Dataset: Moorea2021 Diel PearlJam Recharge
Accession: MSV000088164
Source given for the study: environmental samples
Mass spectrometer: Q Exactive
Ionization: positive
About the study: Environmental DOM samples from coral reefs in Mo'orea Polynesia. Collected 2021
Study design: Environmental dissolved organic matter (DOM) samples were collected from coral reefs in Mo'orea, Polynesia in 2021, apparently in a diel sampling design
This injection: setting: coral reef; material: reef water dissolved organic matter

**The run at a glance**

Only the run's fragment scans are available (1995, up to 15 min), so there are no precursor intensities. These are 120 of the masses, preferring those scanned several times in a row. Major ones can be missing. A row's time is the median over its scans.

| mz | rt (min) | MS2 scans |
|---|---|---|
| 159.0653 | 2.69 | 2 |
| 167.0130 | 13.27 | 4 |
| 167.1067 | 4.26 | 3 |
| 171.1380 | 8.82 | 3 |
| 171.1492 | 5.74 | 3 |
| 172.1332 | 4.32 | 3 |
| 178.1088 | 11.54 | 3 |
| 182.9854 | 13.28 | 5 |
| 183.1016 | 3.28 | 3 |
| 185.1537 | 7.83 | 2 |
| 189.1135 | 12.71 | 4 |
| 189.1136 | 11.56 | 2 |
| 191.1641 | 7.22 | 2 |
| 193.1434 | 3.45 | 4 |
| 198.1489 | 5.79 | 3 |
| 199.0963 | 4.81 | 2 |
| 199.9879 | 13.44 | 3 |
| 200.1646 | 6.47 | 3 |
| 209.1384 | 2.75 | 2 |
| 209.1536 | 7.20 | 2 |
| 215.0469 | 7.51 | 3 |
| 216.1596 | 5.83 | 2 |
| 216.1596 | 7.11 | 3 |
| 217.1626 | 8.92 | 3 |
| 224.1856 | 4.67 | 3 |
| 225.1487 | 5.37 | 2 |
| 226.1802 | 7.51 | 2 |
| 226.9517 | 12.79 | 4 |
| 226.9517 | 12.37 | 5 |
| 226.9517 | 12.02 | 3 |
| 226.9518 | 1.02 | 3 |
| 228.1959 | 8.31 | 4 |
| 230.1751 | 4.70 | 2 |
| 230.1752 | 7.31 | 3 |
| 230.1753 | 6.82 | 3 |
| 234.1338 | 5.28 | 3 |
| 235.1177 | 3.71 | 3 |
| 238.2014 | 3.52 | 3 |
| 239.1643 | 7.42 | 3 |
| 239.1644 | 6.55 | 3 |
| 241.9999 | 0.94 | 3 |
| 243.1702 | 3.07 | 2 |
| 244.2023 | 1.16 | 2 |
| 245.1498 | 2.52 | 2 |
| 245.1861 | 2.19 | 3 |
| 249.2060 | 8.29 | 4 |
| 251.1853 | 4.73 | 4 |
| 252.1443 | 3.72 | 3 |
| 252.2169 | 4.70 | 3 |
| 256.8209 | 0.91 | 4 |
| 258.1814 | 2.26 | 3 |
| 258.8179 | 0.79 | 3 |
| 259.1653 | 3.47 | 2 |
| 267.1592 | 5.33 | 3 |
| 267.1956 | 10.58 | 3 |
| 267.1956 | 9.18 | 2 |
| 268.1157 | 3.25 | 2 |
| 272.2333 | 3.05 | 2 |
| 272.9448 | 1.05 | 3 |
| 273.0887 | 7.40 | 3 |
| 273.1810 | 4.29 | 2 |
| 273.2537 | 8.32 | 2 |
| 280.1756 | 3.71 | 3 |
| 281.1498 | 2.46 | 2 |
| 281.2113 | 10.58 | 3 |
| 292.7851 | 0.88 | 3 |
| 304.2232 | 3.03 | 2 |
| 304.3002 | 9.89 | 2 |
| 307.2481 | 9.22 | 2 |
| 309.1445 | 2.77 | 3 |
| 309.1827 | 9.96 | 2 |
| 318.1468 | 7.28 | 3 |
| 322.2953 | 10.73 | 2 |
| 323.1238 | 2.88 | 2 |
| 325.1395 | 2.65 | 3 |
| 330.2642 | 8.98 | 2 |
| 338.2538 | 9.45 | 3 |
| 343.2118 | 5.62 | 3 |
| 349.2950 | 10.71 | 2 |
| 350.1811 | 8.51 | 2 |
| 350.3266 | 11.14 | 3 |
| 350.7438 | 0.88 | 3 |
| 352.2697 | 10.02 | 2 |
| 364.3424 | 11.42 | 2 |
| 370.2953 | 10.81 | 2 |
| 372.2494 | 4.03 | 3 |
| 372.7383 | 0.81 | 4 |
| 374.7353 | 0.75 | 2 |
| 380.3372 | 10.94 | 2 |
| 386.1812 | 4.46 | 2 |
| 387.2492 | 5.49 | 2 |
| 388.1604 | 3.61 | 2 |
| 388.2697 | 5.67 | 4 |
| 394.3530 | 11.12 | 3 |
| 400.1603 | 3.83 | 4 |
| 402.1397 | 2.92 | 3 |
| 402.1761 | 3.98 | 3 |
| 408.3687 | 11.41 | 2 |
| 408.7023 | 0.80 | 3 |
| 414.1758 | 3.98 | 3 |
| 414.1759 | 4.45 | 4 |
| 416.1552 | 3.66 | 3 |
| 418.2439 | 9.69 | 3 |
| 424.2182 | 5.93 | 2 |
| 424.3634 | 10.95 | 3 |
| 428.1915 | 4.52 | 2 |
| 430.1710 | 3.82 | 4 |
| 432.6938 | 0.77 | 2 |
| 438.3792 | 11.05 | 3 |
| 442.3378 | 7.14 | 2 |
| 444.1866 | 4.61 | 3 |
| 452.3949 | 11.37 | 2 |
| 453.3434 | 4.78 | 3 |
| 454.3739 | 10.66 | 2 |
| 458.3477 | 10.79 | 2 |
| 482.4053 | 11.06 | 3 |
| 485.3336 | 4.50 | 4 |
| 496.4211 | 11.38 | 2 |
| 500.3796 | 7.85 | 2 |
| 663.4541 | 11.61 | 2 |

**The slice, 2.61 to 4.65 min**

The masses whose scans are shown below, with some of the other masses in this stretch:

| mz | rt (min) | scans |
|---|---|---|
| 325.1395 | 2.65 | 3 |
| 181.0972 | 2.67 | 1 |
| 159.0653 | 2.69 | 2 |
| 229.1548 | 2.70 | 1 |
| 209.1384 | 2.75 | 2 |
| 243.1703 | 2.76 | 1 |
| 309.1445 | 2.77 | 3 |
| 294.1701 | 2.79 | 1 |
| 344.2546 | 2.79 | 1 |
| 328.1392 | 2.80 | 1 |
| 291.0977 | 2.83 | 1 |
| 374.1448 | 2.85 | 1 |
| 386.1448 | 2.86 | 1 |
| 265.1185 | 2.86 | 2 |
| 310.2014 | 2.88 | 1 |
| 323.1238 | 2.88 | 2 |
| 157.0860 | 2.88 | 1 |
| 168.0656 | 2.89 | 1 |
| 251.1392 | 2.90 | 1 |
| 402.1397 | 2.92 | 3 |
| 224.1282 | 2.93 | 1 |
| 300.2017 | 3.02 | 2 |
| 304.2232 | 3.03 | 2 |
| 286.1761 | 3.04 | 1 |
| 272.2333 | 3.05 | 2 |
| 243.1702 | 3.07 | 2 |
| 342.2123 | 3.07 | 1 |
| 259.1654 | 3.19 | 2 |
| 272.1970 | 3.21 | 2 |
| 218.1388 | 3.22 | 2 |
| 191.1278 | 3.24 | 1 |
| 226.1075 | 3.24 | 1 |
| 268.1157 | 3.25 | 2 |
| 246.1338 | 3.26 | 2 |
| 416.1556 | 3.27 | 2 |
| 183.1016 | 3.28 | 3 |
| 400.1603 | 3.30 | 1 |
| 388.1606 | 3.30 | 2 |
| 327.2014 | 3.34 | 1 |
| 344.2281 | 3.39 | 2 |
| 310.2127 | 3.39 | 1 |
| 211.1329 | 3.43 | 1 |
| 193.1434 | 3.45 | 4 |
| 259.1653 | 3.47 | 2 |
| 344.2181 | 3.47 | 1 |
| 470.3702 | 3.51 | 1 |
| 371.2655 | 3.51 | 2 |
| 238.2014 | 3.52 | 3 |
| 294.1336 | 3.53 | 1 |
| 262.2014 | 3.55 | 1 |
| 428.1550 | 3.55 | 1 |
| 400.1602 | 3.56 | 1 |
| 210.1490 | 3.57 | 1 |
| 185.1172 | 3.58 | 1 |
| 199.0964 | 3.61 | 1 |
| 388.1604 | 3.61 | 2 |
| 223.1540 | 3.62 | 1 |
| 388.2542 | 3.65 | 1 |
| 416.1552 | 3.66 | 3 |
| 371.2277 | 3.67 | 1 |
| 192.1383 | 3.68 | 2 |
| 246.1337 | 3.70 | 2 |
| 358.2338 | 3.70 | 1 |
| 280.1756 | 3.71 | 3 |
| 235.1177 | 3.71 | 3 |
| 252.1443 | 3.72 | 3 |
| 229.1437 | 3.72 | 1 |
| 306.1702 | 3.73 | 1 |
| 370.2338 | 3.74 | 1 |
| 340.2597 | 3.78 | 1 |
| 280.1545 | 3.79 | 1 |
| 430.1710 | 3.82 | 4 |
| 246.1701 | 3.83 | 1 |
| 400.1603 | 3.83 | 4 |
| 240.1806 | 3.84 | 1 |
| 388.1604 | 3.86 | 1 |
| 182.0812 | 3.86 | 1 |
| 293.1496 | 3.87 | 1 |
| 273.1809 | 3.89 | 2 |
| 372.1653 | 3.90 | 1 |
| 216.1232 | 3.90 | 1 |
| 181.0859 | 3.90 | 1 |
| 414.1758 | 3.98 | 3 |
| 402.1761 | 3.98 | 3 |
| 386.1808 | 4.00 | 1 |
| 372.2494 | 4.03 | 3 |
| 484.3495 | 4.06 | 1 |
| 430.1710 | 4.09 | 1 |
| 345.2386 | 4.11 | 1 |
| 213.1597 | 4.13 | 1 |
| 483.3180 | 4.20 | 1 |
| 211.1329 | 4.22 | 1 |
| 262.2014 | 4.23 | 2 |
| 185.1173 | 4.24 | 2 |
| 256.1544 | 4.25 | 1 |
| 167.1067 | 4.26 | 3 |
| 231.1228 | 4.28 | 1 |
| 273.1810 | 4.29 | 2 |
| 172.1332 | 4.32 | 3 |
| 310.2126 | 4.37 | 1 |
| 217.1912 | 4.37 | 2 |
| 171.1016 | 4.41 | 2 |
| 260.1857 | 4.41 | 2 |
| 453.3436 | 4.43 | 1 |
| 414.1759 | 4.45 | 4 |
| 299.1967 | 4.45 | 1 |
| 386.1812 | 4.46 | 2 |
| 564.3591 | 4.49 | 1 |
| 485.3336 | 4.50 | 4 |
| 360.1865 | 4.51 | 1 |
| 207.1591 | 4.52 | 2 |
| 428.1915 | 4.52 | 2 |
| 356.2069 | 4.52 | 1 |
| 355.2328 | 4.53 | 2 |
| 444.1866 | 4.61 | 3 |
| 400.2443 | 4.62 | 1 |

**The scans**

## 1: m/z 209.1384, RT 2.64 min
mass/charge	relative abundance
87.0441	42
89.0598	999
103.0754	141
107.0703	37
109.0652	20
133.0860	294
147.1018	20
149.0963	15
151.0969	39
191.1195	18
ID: Ion C9H21O5+, likely [M+H]+ of C9H20O5; structure open. (p = 0.97). Likely class: Organooxygen compounds.
Chance of each structure for C9H20O5 [M+H]+: 0.16 2-[2-[2-(2-hydroxyethoxy)ethoxy]ethoxy]propan-1-ol, CC(CO)OCCOCCOCCO (in silico) | 0.06 COCCOCCOCCOCCO | 0.78 none of these
Annotated peaks: 87.0441 C4H7O2+ | 89.0598 C4H9O2+ | 103.0754 C5H11O2+ | 133.0860 C6H13O3+ (C3H8O2 lost)

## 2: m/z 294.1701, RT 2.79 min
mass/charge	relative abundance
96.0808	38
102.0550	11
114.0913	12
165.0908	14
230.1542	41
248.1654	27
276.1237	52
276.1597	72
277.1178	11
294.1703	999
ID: Ion formula C16H24NO4+; adduct and structure open. (p = 1.00).
Annotated peaks: 96.0808 C6H10N+ | 102.0550 C4H8NO2+ | 114.0913 C6H12NO+ | 165.0908 C10H13O2+ | 230.1542 C15H20NO+ (CH2O2 + H2O lost) | 248.1654 C15H22NO2+ (CH2O2 lost) | 276.1597 C16H22NO3+ (H2O lost) | 294.1703 C16H24NO4+ precursor

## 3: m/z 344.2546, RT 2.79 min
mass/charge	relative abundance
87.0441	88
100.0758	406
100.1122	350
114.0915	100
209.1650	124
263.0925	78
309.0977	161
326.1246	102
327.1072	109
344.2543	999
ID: Ion C17H34N3O4+, likely [M+H]+ of C17H33N3O4; structure open. (p = 0.96).
Annotated peaks: 87.0441 C4H7O2+ | 100.0758 C5H10NO+ | 100.1122 C6H14N+ | 114.0915 C6H12NO+ | 209.1650 C12H21N2O+ | 344.2543 C17H34N3O4+ precursor

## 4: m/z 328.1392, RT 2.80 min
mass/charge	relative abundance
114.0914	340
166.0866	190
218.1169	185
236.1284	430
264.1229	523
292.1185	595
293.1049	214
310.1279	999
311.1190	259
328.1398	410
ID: Ion C15H22NO7+, likely [M+H]+ of C15H21NO7; structure open. (p = 0.83).
Chance of each structure for C15H21NO7 [M+H]+: 0.19 Sesbanimide A, C=C1COC(O)(C2OCOC(C3CC(=O)NC(=O)C3)C2O)C1C | 0.06 CC(=CCC(=O)C(C)C(=O)O)C1CNC(C(=O)O)C1CC(=O)O | 0.75 none of these
Annotated peaks: 114.0914 C6H12NO+ | 166.0866 C9H12NO2+ | 218.1169 C13H16NO2+ | 236.1284 C13H18NO3+ (C2H4O4 lost) | 264.1229 C14H18NO4+ (CH2O2 + H2O lost) | 292.1185 C15H18NO5+ (2 H2O lost) | 310.1279 C15H20NO6+ (H2O lost) | 328.1398 C15H22NO7+ precursor

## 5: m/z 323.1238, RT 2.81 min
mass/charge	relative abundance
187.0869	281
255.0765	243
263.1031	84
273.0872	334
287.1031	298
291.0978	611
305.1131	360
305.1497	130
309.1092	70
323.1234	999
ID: Ion C15H19N2O6+, likely [M+H]+ of C15H18N2O6; structure open. (p = 0.86).
Annotated peaks: 187.0869 C11H11N2O+ | 255.0765 C14H11N2O3+ | 263.1031 C13H15N2O4+ (C2H4O2 lost) | 273.0872 C14H13N2O4+ | 287.1031 C15H15N2O4+ (2 H2O lost) | 291.0978 C14H15N2O5+ (CH4O lost) | 305.1131 C15H17N2O5+ (H2O lost) | 309.1092 C14H17N2O6+ (CH2 lost) | 323.1234 C15H19N2O6+ precursor

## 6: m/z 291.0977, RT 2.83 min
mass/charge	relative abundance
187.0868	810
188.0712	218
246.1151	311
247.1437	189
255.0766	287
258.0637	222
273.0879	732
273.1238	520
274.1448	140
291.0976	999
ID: Ion formula probably C14H15N2O5+. (p = 0.66).
Annotated peaks: 187.0868 C11H11N2O+ | 188.0712 C11H10NO2+ | 255.0766 C14H11N2O3+ (2 H2O lost) | 258.0637 C13H10N2O4+• | 273.0879 C14H13N2O4+ (H2O lost) | 291.0976 C14H15N2O5+ precursor

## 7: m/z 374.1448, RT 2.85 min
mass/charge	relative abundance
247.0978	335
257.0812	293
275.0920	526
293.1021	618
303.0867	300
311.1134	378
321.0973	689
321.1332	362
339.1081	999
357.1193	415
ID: Ion formula C16H24NO9+; adduct and structure open. (p = 1.00).
Annotated peaks: 257.0812 C15H13O4+ | 275.0920 C15H15O5+ | 293.1021 C15H17O6+ | 303.0867 C16H15O6+ | 311.1134 C15H19O7+ (CH5NO2 lost) | 321.0973 C16H17O7+ (2 H2O + NH3 lost) | 339.1081 C16H19O8+ (H2O + NH3 lost) | 357.1193 C16H21O9+ (NH3 lost)

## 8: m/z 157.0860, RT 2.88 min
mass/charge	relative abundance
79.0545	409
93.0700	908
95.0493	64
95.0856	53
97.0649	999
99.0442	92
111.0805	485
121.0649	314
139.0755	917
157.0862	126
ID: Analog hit: Terrein | CC=CC1=CC(=O)C(O)C1O | [M+H]+ | delta +2.0157 | +H2. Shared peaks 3, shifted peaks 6. That gives C8H12O3 ([M+H]+). The scaffold is a hypothesis.
Annotated peaks: 79.0545 C6H7+ (C2H6O3 lost) | 93.0700 C7H9+ (CH2O2 + H2O lost) | 95.0493 C6H7O+ (C2H6O2 lost) | 95.0856 C7H11+ (CH2O3 lost) | 97.0649 C6H9O+ (C2H4O2 lost) | 111.0805 C7H11O+ (CH2O2 lost) | 121.0649 C8H9O+ (2 H2O lost) | 139.0755 C8H11O2+ (H2O lost) | 157.0862 C8H13O3+ precursor

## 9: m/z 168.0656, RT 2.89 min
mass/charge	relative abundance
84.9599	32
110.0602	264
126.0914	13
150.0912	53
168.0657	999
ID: Ion formula C8H10NO3+; adduct and structure open. (p = 0.99).
Annotated peaks: 110.0602 C6H8NO+ (C2H2O2 lost) | 168.0657 C8H10NO3+ precursor

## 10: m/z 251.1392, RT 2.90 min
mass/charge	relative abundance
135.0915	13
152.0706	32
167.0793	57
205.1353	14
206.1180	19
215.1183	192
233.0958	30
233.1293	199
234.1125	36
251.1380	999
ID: Ion C13H19N2O3+, likely [M+H]+ of C13H18N2O3; structure open. (p = 0.71).
Annotated peaks: 135.0915 C8H11N2+ | 152.0706 C8H10NO2+ (C5H9NO lost) | 206.1180 C12H16NO2+ (CH3NO lost) | 215.1183 C13H15N2O+ (2 H2O lost) | 233.1293 C13H17N2O2+ (H2O lost) | 234.1125 C13H16NO3+ (NH3 lost) | 251.1380 C13H19N2O3+ precursor

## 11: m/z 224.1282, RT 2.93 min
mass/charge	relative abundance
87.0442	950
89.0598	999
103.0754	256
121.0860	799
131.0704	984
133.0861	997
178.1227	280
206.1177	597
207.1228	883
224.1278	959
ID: Ion formula C12H18NO3+; adduct and structure open. (p = 1.00).
Annotated peaks: 87.0442 C4H7O2+ | 103.0754 C5H11O2+ | 121.0860 C5H13O3+ | 131.0704 C6H11O3+ (C6H7N lost) | 178.1227 C11H16NO+ (CH2O2 lost) | 206.1177 C12H16NO2+ (H2O lost) | 224.1278 C12H18NO3+ precursor

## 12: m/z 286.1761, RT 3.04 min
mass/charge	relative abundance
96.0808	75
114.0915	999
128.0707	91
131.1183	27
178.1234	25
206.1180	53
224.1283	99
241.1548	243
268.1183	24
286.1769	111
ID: C13H24N3O4+ fits the precursor's mass; [M+H]+ of C13H23N3O4. Structure not assigned.
Annotated peaks: 96.0808 C6H10N+ | 114.0915 C6H12NO+ | 128.0707 C6H10NO2+ | 206.1180 C12H16NO2+ | 224.1283 C12H18NO3+ (CH6N2O lost) | 241.1548 C12H21N2O3+ (CH3NO lost) | 286.1769 C13H24N3O4+ precursor

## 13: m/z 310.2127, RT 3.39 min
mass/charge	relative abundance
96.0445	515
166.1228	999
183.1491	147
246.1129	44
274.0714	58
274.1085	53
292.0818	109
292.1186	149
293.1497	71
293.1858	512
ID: Formula candidates: C16H28N3O3+ 0.95. Top candidate: [M+H]+ of C16H27N3O3. Under C16H28N3O3+: assigned product ions: 293.1858 C16H25N2O3+, 183.1491 C10H19N2O+, 166.1228 C10H16NO+, 96.0445 C5H6NO+. Mass differences fit NH3 to 293.1858.

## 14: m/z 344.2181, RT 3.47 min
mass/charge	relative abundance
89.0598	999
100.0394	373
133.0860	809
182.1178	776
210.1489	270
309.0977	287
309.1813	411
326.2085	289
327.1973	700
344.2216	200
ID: Ion formula C16H30N3O5+; adduct and structure open. (p = 0.95).
Annotated peaks: 89.0598 C4H9O2+ | 100.0394 C4H6NO2+ | 133.0860 C6H13O3+ | 182.1178 C10H16NO2+ | 210.1489 C12H20NO2+ | 309.1813 C16H25N2O4+ (H2O + NH3 lost) | 326.2085 C16H28N3O4+ (H2O lost) | 344.2216 C16H30N3O5+ precursor

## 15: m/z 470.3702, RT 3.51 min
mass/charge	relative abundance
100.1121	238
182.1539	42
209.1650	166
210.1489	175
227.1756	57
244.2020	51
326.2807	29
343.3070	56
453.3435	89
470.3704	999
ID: Ion C24H48N5O4+, likely [M+H]+ of C24H47N5O4; structure open. (p = 0.98).
Annotated peaks: 100.1121 C6H14N+ | 182.1539 C11H20NO+ | 209.1650 C12H21N2O+ | 210.1489 C12H20NO2+ | 227.1756 C12H23N2O2+ | 244.2020 C12H26N3O2+ | 326.2807 C18H36N3O2+ | 343.3070 C18H39N4O2+ | 453.3435 C24H45N4O4+ (NH3 lost) | 470.3704 C24H48N5O4+ precursor

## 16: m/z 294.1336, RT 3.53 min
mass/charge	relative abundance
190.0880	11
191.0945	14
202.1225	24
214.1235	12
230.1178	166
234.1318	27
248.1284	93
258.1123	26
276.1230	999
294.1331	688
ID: Ion C15H20NO5+, likely [M+H]+ of C15H19NO5; structure open. (p = 0.94).
Annotated peaks: 230.1178 C14H16NO2+ (CH2O2 + H2O lost) | 248.1284 C14H18NO3+ (CH2O2 lost) | 276.1230 C15H18NO4+ (H2O lost) | 294.1331 C15H20NO5+ precursor

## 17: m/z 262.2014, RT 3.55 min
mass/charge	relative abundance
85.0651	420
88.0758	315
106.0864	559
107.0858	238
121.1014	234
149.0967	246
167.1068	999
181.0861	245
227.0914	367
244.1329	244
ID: Ion formula C13H28NO4+; adduct and structure open. (p = 0.93).
Annotated peaks: 85.0651 C5H9O+ | 107.0858 C8H11+ | 121.1014 C9H13+ | 149.0967 C10H13O+ | 167.1068 C10H15O2+

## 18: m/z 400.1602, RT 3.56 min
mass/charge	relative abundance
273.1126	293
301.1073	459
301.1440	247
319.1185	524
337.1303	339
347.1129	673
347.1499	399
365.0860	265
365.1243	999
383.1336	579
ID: Ion C18H26NO9+, likely [M+NH4]+ of C18H22O9; structure open. (p = 0.96).
Annotated peaks: 273.1126 C16H17O4+ | 301.1073 C17H17O5+ | 319.1185 C17H19O6+ | 347.1129 C18H19O7+ (2 H2O + NH3 lost) | 365.1243 C18H21O8+ (H2O + NH3 lost) | 383.1336 C18H23O9+ (NH3 lost)

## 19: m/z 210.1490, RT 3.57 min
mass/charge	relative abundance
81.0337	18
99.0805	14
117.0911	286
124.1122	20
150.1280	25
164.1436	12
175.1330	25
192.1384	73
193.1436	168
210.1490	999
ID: Ion formula C12H20NO2+; adduct and structure open. (p = 0.99).
Annotated peaks: 81.0337 C5H5O+ | 99.0805 C6H11O+ | 117.0911 C6H13O2+ (C6H7N lost) | 124.1122 C8H14N+ (C4H6O2 lost) | 150.1280 C10H16N+ (C2H4O2 lost) | 164.1436 C11H18N+ (CH2O2 lost) | 192.1384 C12H18NO+ (H2O lost) | 210.1490 C12H20NO2+ precursor

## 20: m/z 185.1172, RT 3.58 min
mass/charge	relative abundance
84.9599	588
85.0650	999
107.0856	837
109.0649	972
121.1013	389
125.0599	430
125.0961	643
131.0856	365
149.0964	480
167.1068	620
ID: Ion C10H17O3+, likely [M+H]+ of C10H16O3; structure open. (p = 0.88).
Chance of each structure for C10H16O3 [M+H]+: 0.14 3-isopropenyl-6-oxoheptanoic acid, C=C(C)C(CCC(C)=O)CC(=O)O | 0.86 none of these
Annotated peaks: 85.0650 C5H9O+ | 107.0856 C8H11+ (C2H6O3 lost) | 109.0649 C7H9O+ (C3H8O2 lost) | 121.1013 C9H13+ (CH2O2 + H2O lost) | 125.0599 C7H9O2+ (C3H8O lost) | 125.0961 C8H13O+ (C2H4O2 lost) | 131.0856 C10H11+ (3 H2O lost) | 149.0964 C10H13O+ (2 H2O lost) | 167.1068 C10H15O2+ (H2O lost)

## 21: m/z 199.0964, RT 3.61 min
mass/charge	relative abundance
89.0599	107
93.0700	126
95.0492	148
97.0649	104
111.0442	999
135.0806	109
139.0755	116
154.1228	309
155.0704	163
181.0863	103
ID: Ion formula C10H15O4+; adduct and structure open. (p = 0.99).
Annotated peaks: 89.0599 C4H9O2+ | 93.0700 C7H9+ | 95.0492 C6H7O+ | 97.0649 C6H9O+ | 111.0442 C6H7O2+ (C4H8O2 lost) | 135.0806 C9H11O+ (CH2O2 + H2O lost) | 139.0755 C8H11O2+ (C2H4O2 lost) | 155.0704 C8H11O3+ (C2H4O lost) | 181.0863 C10H13O3+ (H2O lost)

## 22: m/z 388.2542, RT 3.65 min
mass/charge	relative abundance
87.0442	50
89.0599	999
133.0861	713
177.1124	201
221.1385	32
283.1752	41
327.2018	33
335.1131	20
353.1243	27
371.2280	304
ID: C16H34O9, seen as [M+NH4]+; assigned to Octaethylene glycol, OCCOCCOCCOCCOCCOCCOCCOCCO. (p = 0.91). Likely class: Organooxygen compounds.
Chance of each structure for C16H34O9 [M+NH4]+: 0.91 Octaethylene glycol, OCCOCCOCCOCCOCCOCCOCCOCCO | 0.09 none of these
Annotated peaks: 87.0442 C4H7O2+ | 89.0599 C4H9O2+ (piece *CCOCCO) | 133.0861 C6H13O3+ (piece *CCOCCOCCO) | 177.1124 C8H17O4+ (piece *CCOCCOCCOCCO) | 283.1752 C12H27O7+ (piece *OCCOCCOCCOCCOCCOCCO) | 371.2280 C16H35O9+ (NH3 lost)

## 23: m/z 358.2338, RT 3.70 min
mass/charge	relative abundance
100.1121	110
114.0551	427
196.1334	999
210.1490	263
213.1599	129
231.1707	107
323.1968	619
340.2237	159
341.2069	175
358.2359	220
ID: Ion C17H32N3O5+, likely [M+H]+ of C17H31N3O5; structure open. (p = 0.94).
Annotated peaks: 100.1121 C6H14N+ | 114.0551 C5H8NO2+ | 196.1334 C11H18NO2+ | 210.1490 C12H20NO2+ | 213.1599 C11H21N2O2+ | 231.1707 C11H23N2O3+ | 323.1968 C17H27N2O4+ (H2O + NH3 lost) | 340.2237 C17H30N3O4+ (H2O lost) | 341.2069 C17H29N2O5+ (NH3 lost) | 358.2359 C17H32N3O5+ precursor

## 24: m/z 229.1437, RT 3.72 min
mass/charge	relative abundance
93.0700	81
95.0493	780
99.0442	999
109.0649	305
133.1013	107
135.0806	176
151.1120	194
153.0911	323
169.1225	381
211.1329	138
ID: Ion C12H21O4+, likely [M+H]+ of C12H20O4; structure open. (p = 0.96).
Annotated peaks: 93.0700 C7H9+ | 95.0493 C6H7O+ | 99.0442 C5H7O2+ | 109.0649 C7H9O+ | 133.1013 C10H13+ | 135.0806 C9H11O+ | 151.1120 C10H15O+ (C2H6O3 lost) | 153.0911 C9H13O2+ (C3H8O2 lost) | 169.1225 C10H17O2+ (C2H4O2 lost) | 211.1329 C12H19O3+ (H2O lost)

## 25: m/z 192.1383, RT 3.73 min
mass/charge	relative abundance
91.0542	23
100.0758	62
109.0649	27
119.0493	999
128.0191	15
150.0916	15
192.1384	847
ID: Ion formula C12H18NO+; adduct and structure open. (p = 1.00). Likely class: Benzene and substituted derivatives.
Annotated peaks: 100.0758 C5H10NO+ (C7H8 lost) | 119.0493 C8H7O+ (C4H11N lost) | 192.1384 C12H18NO+ precursor

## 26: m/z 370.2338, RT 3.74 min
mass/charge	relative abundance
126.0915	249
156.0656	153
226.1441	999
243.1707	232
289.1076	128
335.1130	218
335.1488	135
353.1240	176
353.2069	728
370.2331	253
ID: Ion formula C18H32N3O5+; adduct and structure open. (p = 0.91).
Annotated peaks: 126.0915 C7H12NO+ | 156.0656 C7H10NO3+ | 226.1441 C12H20NO3+ | 243.1707 C12H23N2O3+ | 353.2069 C18H29N2O5+ (NH3 lost) | 370.2331 C18H32N3O5+ precursor

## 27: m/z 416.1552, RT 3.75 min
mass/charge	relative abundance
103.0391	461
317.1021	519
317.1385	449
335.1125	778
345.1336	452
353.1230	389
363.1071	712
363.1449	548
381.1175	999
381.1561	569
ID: Ion C18H26NO10+, likely [M+NH4]+ of C18H22O10; structure open. (p = 0.97).
Annotated peaks: 103.0391 C4H7O3+ | 317.1021 C17H17O6+ | 335.1125 C17H19O7+ | 353.1230 C17H21O8+ (CH5NO2 lost) | 363.1071 C18H19O8+ (2 H2O + NH3 lost) | 381.1175 C18H21O9+ (H2O + NH3 lost)

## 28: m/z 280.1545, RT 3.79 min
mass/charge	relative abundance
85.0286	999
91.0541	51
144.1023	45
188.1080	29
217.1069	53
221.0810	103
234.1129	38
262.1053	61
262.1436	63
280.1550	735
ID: Ion formula C15H22NO4+; adduct and structure open. (p = 1.00). Likely class: Fatty Acyls.
Annotated peaks: 85.0286 C4H5O2+ | 91.0541 C7H7+ | 144.1023 C7H14NO2+ | 221.0810 C12H13O4+ (C3H9N lost) | 262.1436 C15H20NO3+ (H2O lost) | 280.1550 C15H22NO4+ precursor

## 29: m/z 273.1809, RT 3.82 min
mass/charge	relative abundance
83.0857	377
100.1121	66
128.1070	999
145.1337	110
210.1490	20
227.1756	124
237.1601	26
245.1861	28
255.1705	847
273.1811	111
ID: Ion C13H25N2O4+, likely [M+H]+ of C13H24N2O4; structure open. (p = 0.91).
Annotated peaks: 83.0857 C6H11+ | 100.1121 C6H14N+ | 128.1070 C7H14NO+ | 145.1337 C7H17N2O+ | 227.1756 C12H23N2O2+ (CH2O2 lost) | 255.1705 C13H23N2O3+ (H2O lost) | 273.1811 C13H25N2O4+ precursor

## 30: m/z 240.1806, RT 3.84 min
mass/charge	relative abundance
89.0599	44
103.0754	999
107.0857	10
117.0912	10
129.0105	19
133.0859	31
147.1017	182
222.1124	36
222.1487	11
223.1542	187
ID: C10H22O5, seen as [M+NH4]+; assigned to Tetraglyme, COCCOCCOCCOCCOC. (p = 0.97). Likely class: Organooxygen compounds.
Chance of each structure for C10H22O5 [M+NH4]+: 0.97 Tetraglyme, COCCOCCOCCOCCOC | 0.03 none of these
Annotated peaks: 89.0599 C4H9O2+ (piece *COCCOC) | 103.0754 C5H11O2+ (piece *CCOCCOC) | 147.1017 C7H15O3+ (piece *CCOCCOCCOC) | 223.1542 C10H23O5+ (NH3 lost)

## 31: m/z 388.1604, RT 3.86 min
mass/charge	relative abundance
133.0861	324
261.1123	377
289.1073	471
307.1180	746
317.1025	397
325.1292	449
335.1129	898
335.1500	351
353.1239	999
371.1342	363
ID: Ion C17H26NO9+, likely [M+NH4]+ of C17H22O9; structure open. (p = 0.96). Likely class: Prenol lipids.
Annotated peaks: 133.0861 C6H13O3+ | 261.1123 C15H17O4+ | 289.1073 C16H17O5+ | 307.1180 C16H19O6+ | 317.1025 C17H17O6+ | 325.1292 C16H21O7+ (CH5NO2 lost) | 335.1129 C17H19O7+ (2 H2O + NH3 lost) | 353.1239 C17H21O8+ (H2O + NH3 lost) | 371.1342 C17H23O9+ (NH3 lost)

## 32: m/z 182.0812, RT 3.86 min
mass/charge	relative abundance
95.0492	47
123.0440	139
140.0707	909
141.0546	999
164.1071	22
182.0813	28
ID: Ion formula C9H12NO3+; adduct and structure open. (p = 1.00).
Annotated peaks: 95.0492 C6H7O+ (C3H5NO2 lost) | 123.0440 C7H7O2+ (C2H5NO lost) | 140.0707 C7H10NO2+ (C2H2O lost) | 141.0546 C7H9O3+ (C2H3N lost) | 182.0813 C9H12NO3+ precursor

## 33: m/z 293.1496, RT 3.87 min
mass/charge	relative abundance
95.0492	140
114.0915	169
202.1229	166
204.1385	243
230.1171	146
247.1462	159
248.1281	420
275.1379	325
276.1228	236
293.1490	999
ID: Ion formula C15H21N2O4+; adduct and structure open. (p = 0.98).
Chance of each structure for C15H20N2O4 [M+H]+: 0.16 Bripiodionen, CC(C)C1OC(=C2C(=O)C(CC(N)=O)N=C2O)C=CC1C | 0.13 Epiderstatin, CC1CC(C)C(O)=NC1=CC(=O)CC1CC(=O)N=C(O)C1 | 0.04 CC1CC(C)C(O)=C(C(=N)CC2CC(=O)NC(=O)C2)C1=O | 0.67 none of these
Annotated peaks: 95.0492 C6H7O+ | 114.0915 C6H12NO+ | 202.1229 C13H16NO+ (C2H5NO3 lost) | 204.1385 C13H18NO+ (C2H3NO3 lost) | 230.1171 C14H16NO2+ (CH5NO2 lost) | 248.1281 C14H18NO3+ (CH3NO lost) | 276.1228 C15H18NO4+ (NH3 lost) | 293.1490 C15H21N2O4+ precursor

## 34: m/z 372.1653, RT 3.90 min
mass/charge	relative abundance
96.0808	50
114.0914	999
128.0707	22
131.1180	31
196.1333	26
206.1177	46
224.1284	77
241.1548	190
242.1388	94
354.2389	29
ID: Ion formula C17H26NO8+; adduct and structure open. (p = 0.98).
Annotated peaks: 206.1177 C12H16NO2+ | 224.1284 C12H18NO3+ | 242.1388 C12H20NO4+

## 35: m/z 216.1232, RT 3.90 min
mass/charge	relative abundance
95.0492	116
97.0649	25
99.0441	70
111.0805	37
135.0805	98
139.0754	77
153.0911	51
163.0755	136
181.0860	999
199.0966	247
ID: Ion formula C10H18NO4+; adduct and structure open. (p = 1.00).
Annotated peaks: 95.0492 C6H7O+ | 99.0441 C5H7O2+ | 135.0805 C9H11O+ | 139.0754 C8H11O2+ (C2H7NO2 lost) | 153.0911 C9H13O2+ (CH5NO2 lost) | 163.0755 C10H11O2+ (2 H2O + NH3 lost) | 181.0860 C10H13O3+ (H2O + NH3 lost) | 199.0966 C10H15O4+ (NH3 lost)

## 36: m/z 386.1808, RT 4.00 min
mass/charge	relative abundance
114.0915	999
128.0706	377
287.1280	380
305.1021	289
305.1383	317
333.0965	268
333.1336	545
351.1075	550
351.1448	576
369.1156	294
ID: Ion formula C18H28NO8+; adduct and structure open. (p = 0.99).
Annotated peaks: 287.1280 C17H19O4+ | 305.1021 C16H17O6+ | 305.1383 C17H21O5+ | 333.1336 C18H21O6+ (2 H2O + NH3 lost) | 351.1448 C18H23O7+ (H2O + NH3 lost)

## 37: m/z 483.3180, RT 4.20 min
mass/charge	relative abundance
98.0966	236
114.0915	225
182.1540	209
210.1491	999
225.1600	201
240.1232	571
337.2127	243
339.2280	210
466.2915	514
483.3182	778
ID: Ion C24H43N4O6+, likely [M+H]+ of C24H42N4O6; structure open. (p = 0.74).
Annotated peaks: 98.0966 C6H12N+ | 114.0915 C6H12NO+ | 182.1540 C11H20NO+ | 210.1491 C12H20NO2+ | 225.1600 C12H21N2O2+ | 240.1232 C12H18NO4+ | 337.2127 C18H29N2O4+ | 339.2280 C18H31N2O4+ | 466.2915 C24H40N3O6+ (NH3 lost) | 483.3182 C24H43N4O6+ precursor

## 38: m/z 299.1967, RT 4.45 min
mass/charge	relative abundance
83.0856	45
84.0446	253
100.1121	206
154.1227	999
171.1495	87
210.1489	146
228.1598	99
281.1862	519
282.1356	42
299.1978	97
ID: Ion C15H27N2O4+, likely [M+H]+ of C15H26N2O4; structure open. (p = 0.87).
Chance of each structure for C15H26N2O4 [M+H]+: 0.10 C=CC(=O)NCCCCCCNC(=O)CCCCC(=O)O (in silico) | 0.90 none of these
Annotated peaks: 83.0856 C6H11+ | 84.0446 C4H6NO+ | 100.1121 C6H14N+ | 154.1227 C9H16NO+ | 171.1495 C9H19N2O+ | 210.1489 C12H20NO2+ (C3H7NO2 lost) | 228.1598 C12H22NO3+ (C3H5NO lost) | 281.1862 C15H25N2O3+ (H2O lost) | 299.1978 C15H27N2O4+ precursor

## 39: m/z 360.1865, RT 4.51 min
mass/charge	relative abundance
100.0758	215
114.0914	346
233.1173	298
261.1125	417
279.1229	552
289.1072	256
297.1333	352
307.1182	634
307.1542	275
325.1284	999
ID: Small ions: 114.0914 C6H12NO+, 100.0758 C5H10NO+.

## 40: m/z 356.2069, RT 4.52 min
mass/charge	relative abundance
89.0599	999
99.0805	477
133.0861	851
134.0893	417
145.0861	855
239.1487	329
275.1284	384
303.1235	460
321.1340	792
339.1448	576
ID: Ion formula C18H30NO6+; adduct and structure open. (p = 0.98).
Annotated peaks: 89.0599 C4H9O2+ | 99.0805 C6H11O+ | 133.0861 C6H13O3+ | 145.0861 C7H13O3+ | 239.1487 C10H23O6+ | 275.1284 C16H19O4+

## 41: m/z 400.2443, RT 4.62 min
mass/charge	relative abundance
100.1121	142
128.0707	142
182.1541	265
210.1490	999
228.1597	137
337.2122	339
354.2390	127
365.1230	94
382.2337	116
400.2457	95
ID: Ion formula C19H34N3O6+; adduct and structure open. (p = 0.91).
Annotated peaks: 100.1121 C6H14N+ | 128.0707 C6H10NO2+ | 182.1541 C11H20NO+ | 210.1490 C12H20NO2+ | 228.1597 C12H22NO3+ | 337.2122 C18H29N2O4+ (CH5NO2 lost) | 354.2390 C18H32N3O4+ (CH2O2 lost) | 382.2337 C19H32N3O5+ (H2O lost) | 400.2457 C19H34N3O6+ precursor

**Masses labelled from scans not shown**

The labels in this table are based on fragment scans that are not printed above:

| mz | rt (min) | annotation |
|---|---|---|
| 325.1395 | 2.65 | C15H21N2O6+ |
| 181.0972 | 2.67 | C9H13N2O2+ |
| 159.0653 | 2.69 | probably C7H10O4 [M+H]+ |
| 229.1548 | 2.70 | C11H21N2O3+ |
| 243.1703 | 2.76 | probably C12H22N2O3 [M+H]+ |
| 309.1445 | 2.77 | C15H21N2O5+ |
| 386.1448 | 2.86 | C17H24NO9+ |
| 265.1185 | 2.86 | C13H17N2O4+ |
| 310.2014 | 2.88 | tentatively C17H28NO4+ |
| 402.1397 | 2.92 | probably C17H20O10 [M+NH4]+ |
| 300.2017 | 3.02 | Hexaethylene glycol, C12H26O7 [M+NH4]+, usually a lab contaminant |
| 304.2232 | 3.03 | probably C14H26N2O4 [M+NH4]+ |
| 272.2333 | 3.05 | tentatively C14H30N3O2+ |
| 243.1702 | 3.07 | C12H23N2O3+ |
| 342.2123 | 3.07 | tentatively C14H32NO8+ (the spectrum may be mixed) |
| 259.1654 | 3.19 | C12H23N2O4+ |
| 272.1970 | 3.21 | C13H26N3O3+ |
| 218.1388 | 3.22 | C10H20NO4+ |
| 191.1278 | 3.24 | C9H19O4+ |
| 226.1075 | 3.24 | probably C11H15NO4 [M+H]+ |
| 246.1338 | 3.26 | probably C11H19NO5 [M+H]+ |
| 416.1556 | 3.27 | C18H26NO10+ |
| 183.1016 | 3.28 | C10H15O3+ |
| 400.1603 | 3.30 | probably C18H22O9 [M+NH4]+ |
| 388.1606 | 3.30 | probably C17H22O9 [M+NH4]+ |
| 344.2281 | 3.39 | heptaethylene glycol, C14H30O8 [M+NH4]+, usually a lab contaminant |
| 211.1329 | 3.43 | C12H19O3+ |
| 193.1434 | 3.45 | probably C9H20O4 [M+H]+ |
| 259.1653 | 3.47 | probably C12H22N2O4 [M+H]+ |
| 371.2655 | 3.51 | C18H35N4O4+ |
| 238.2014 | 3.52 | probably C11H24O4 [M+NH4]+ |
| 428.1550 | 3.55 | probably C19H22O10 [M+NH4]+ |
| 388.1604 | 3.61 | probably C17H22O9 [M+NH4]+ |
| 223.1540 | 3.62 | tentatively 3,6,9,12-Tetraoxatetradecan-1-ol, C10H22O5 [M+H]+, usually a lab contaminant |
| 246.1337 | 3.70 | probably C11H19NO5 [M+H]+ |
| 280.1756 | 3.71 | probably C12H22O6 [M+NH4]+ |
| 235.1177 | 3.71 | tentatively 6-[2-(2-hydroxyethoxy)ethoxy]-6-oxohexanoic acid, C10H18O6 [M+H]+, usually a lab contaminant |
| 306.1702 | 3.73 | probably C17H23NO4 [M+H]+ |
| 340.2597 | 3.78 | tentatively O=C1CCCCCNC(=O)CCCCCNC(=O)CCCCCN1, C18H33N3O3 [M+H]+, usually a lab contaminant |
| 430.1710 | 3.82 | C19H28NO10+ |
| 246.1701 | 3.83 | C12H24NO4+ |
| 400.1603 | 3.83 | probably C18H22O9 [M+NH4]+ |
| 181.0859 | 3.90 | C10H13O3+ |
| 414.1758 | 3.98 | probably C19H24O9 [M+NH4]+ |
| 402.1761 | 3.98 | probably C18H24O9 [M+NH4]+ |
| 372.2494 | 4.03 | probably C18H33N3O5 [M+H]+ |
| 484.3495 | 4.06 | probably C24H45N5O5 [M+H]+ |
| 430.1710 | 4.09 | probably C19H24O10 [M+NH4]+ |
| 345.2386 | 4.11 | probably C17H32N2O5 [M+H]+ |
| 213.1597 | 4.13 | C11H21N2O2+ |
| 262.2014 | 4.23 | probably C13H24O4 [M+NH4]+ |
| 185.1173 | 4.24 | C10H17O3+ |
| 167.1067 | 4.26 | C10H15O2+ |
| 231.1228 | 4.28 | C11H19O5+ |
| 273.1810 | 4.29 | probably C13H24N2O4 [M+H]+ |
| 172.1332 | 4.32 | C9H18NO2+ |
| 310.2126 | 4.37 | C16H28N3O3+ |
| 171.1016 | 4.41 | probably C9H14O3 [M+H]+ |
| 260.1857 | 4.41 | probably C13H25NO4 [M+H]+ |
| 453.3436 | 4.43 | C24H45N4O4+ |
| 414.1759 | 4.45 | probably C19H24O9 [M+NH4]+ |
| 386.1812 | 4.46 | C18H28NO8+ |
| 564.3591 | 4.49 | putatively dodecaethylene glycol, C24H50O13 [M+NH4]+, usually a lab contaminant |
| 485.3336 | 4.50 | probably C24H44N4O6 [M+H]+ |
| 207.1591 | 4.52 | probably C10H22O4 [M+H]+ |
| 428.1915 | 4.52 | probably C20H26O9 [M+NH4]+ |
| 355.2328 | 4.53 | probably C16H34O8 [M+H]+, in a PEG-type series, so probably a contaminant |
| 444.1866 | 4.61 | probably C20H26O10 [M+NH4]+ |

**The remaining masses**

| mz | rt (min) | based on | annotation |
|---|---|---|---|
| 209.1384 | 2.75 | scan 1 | probably C9H20O5 [M+H]+ |
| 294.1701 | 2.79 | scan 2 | C16H24NO4+ |
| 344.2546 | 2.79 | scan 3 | probably C17H33N3O4 [M+H]+ |
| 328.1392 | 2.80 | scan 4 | probably C15H21NO7 [M+H]+ |
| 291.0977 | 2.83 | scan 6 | tentatively C14H15N2O5+ |
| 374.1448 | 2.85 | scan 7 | C16H24NO9+ |
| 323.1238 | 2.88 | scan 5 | probably C15H18N2O6 [M+H]+ |
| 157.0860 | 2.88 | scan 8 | probably C8H12O3 [M+H]+ |
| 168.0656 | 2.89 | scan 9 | C8H10NO3+ |
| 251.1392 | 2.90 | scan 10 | probably C13H18N2O3 [M+H]+ |
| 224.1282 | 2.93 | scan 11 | C12H18NO3+ |
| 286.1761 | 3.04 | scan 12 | probably C13H23N3O4 [M+H]+ |
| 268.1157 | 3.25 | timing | probably [M+Na]+ of the molecule that gives 246.1338 (C11H19NO5) |
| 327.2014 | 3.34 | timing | probably [M+H]+ of the molecule that gives 344.2281 (heptaethylene glycol), usually a lab contaminant |
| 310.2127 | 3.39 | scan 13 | unknown |
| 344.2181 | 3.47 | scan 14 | C16H30N3O5+ |
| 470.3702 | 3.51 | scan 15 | probably C24H47N5O4 [M+H]+ |
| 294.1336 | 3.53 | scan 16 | probably C15H19NO5 [M+H]+ |
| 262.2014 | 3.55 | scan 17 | C13H28NO4+ |
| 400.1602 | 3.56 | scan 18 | probably C18H22O9 [M+NH4]+ |
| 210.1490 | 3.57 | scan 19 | C12H20NO2+ |
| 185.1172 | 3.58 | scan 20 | probably C10H16O3 [M+H]+ |
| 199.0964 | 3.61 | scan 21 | C10H15O4+ |
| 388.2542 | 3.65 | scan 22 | Octaethylene glycol, C16H34O9 [M+NH4]+, usually a lab contaminant |
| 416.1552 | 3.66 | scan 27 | probably C18H22O10 [M+NH4]+ |
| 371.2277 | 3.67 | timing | probably [M+H]+ of the molecule that gives 388.2542 (Octaethylene glycol), usually a lab contaminant |
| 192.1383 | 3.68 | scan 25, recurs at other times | C12H18NO+ (perhaps background, or a peak's tail) |
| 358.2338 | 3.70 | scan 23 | probably C17H31N3O5 [M+H]+ |
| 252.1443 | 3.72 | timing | probably [M+NH4]+ of the molecule that gives 235.1177 (C10H18O6), usually a lab contaminant |
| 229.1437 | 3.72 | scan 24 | probably C12H20O4 [M+H]+ |
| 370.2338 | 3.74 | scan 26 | C18H32N3O5+ |
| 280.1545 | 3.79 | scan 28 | C15H22NO4+ |
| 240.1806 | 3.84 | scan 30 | Tetraglyme, C10H22O5 [M+NH4]+, usually a lab contaminant |
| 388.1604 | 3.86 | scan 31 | probably C17H22O9 [M+NH4]+ |
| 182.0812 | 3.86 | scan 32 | C9H12NO3+ |
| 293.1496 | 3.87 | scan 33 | C15H21N2O4+ |
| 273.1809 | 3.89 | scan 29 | probably C13H24N2O4 [M+H]+ |
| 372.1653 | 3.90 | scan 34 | C17H26NO8+ |
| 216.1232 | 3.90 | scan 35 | C10H18NO4+ |
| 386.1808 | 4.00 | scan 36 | C18H28NO8+ |
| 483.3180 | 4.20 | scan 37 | probably C24H42N4O6 [M+H]+ |
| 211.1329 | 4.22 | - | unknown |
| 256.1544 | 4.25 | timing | probably [M+H-NH3]+ of the molecule that gives 273.1810 (C13H24N2O4) |
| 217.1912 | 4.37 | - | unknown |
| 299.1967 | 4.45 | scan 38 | probably C15H26N2O4 [M+H]+ |
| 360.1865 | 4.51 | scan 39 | unknown |
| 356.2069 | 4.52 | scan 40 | C18H30NO6+ |
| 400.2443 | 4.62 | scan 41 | C19H34N3O6+ |

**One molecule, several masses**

- At 3.26 min, 2 masses probably come from one molecule, C11H19NO5: 246.1338 [M+H]+ and 268.1157 [M+Na]+.
- At 3.39 min, 2 masses probably come from one molecule, heptaethylene glycol (C14H30O8), usually a lab contaminant: 344.2281 [M+NH4]+ and 327.2014 [M+H]+.
- At 3.65 min, 2 masses probably come from one molecule, Octaethylene glycol (C16H34O9), usually a lab contaminant: 388.2542 [M+NH4]+ and 371.2277 [M+H]+.
- At 3.71 min, 2 masses probably come from one molecule, tentatively 6-[2-(2-hydroxyethoxy)ethoxy]-6-oxohexanoic acid (C10H18O6), usually a lab contaminant: 235.1177 [M+H]+ and 252.1443 [M+NH4]+.
- At 4.29 min, 2 masses probably come from one molecule, C13H24N2O4: 273.1810 [M+H]+ and 256.1544 [M+H-NH3]+.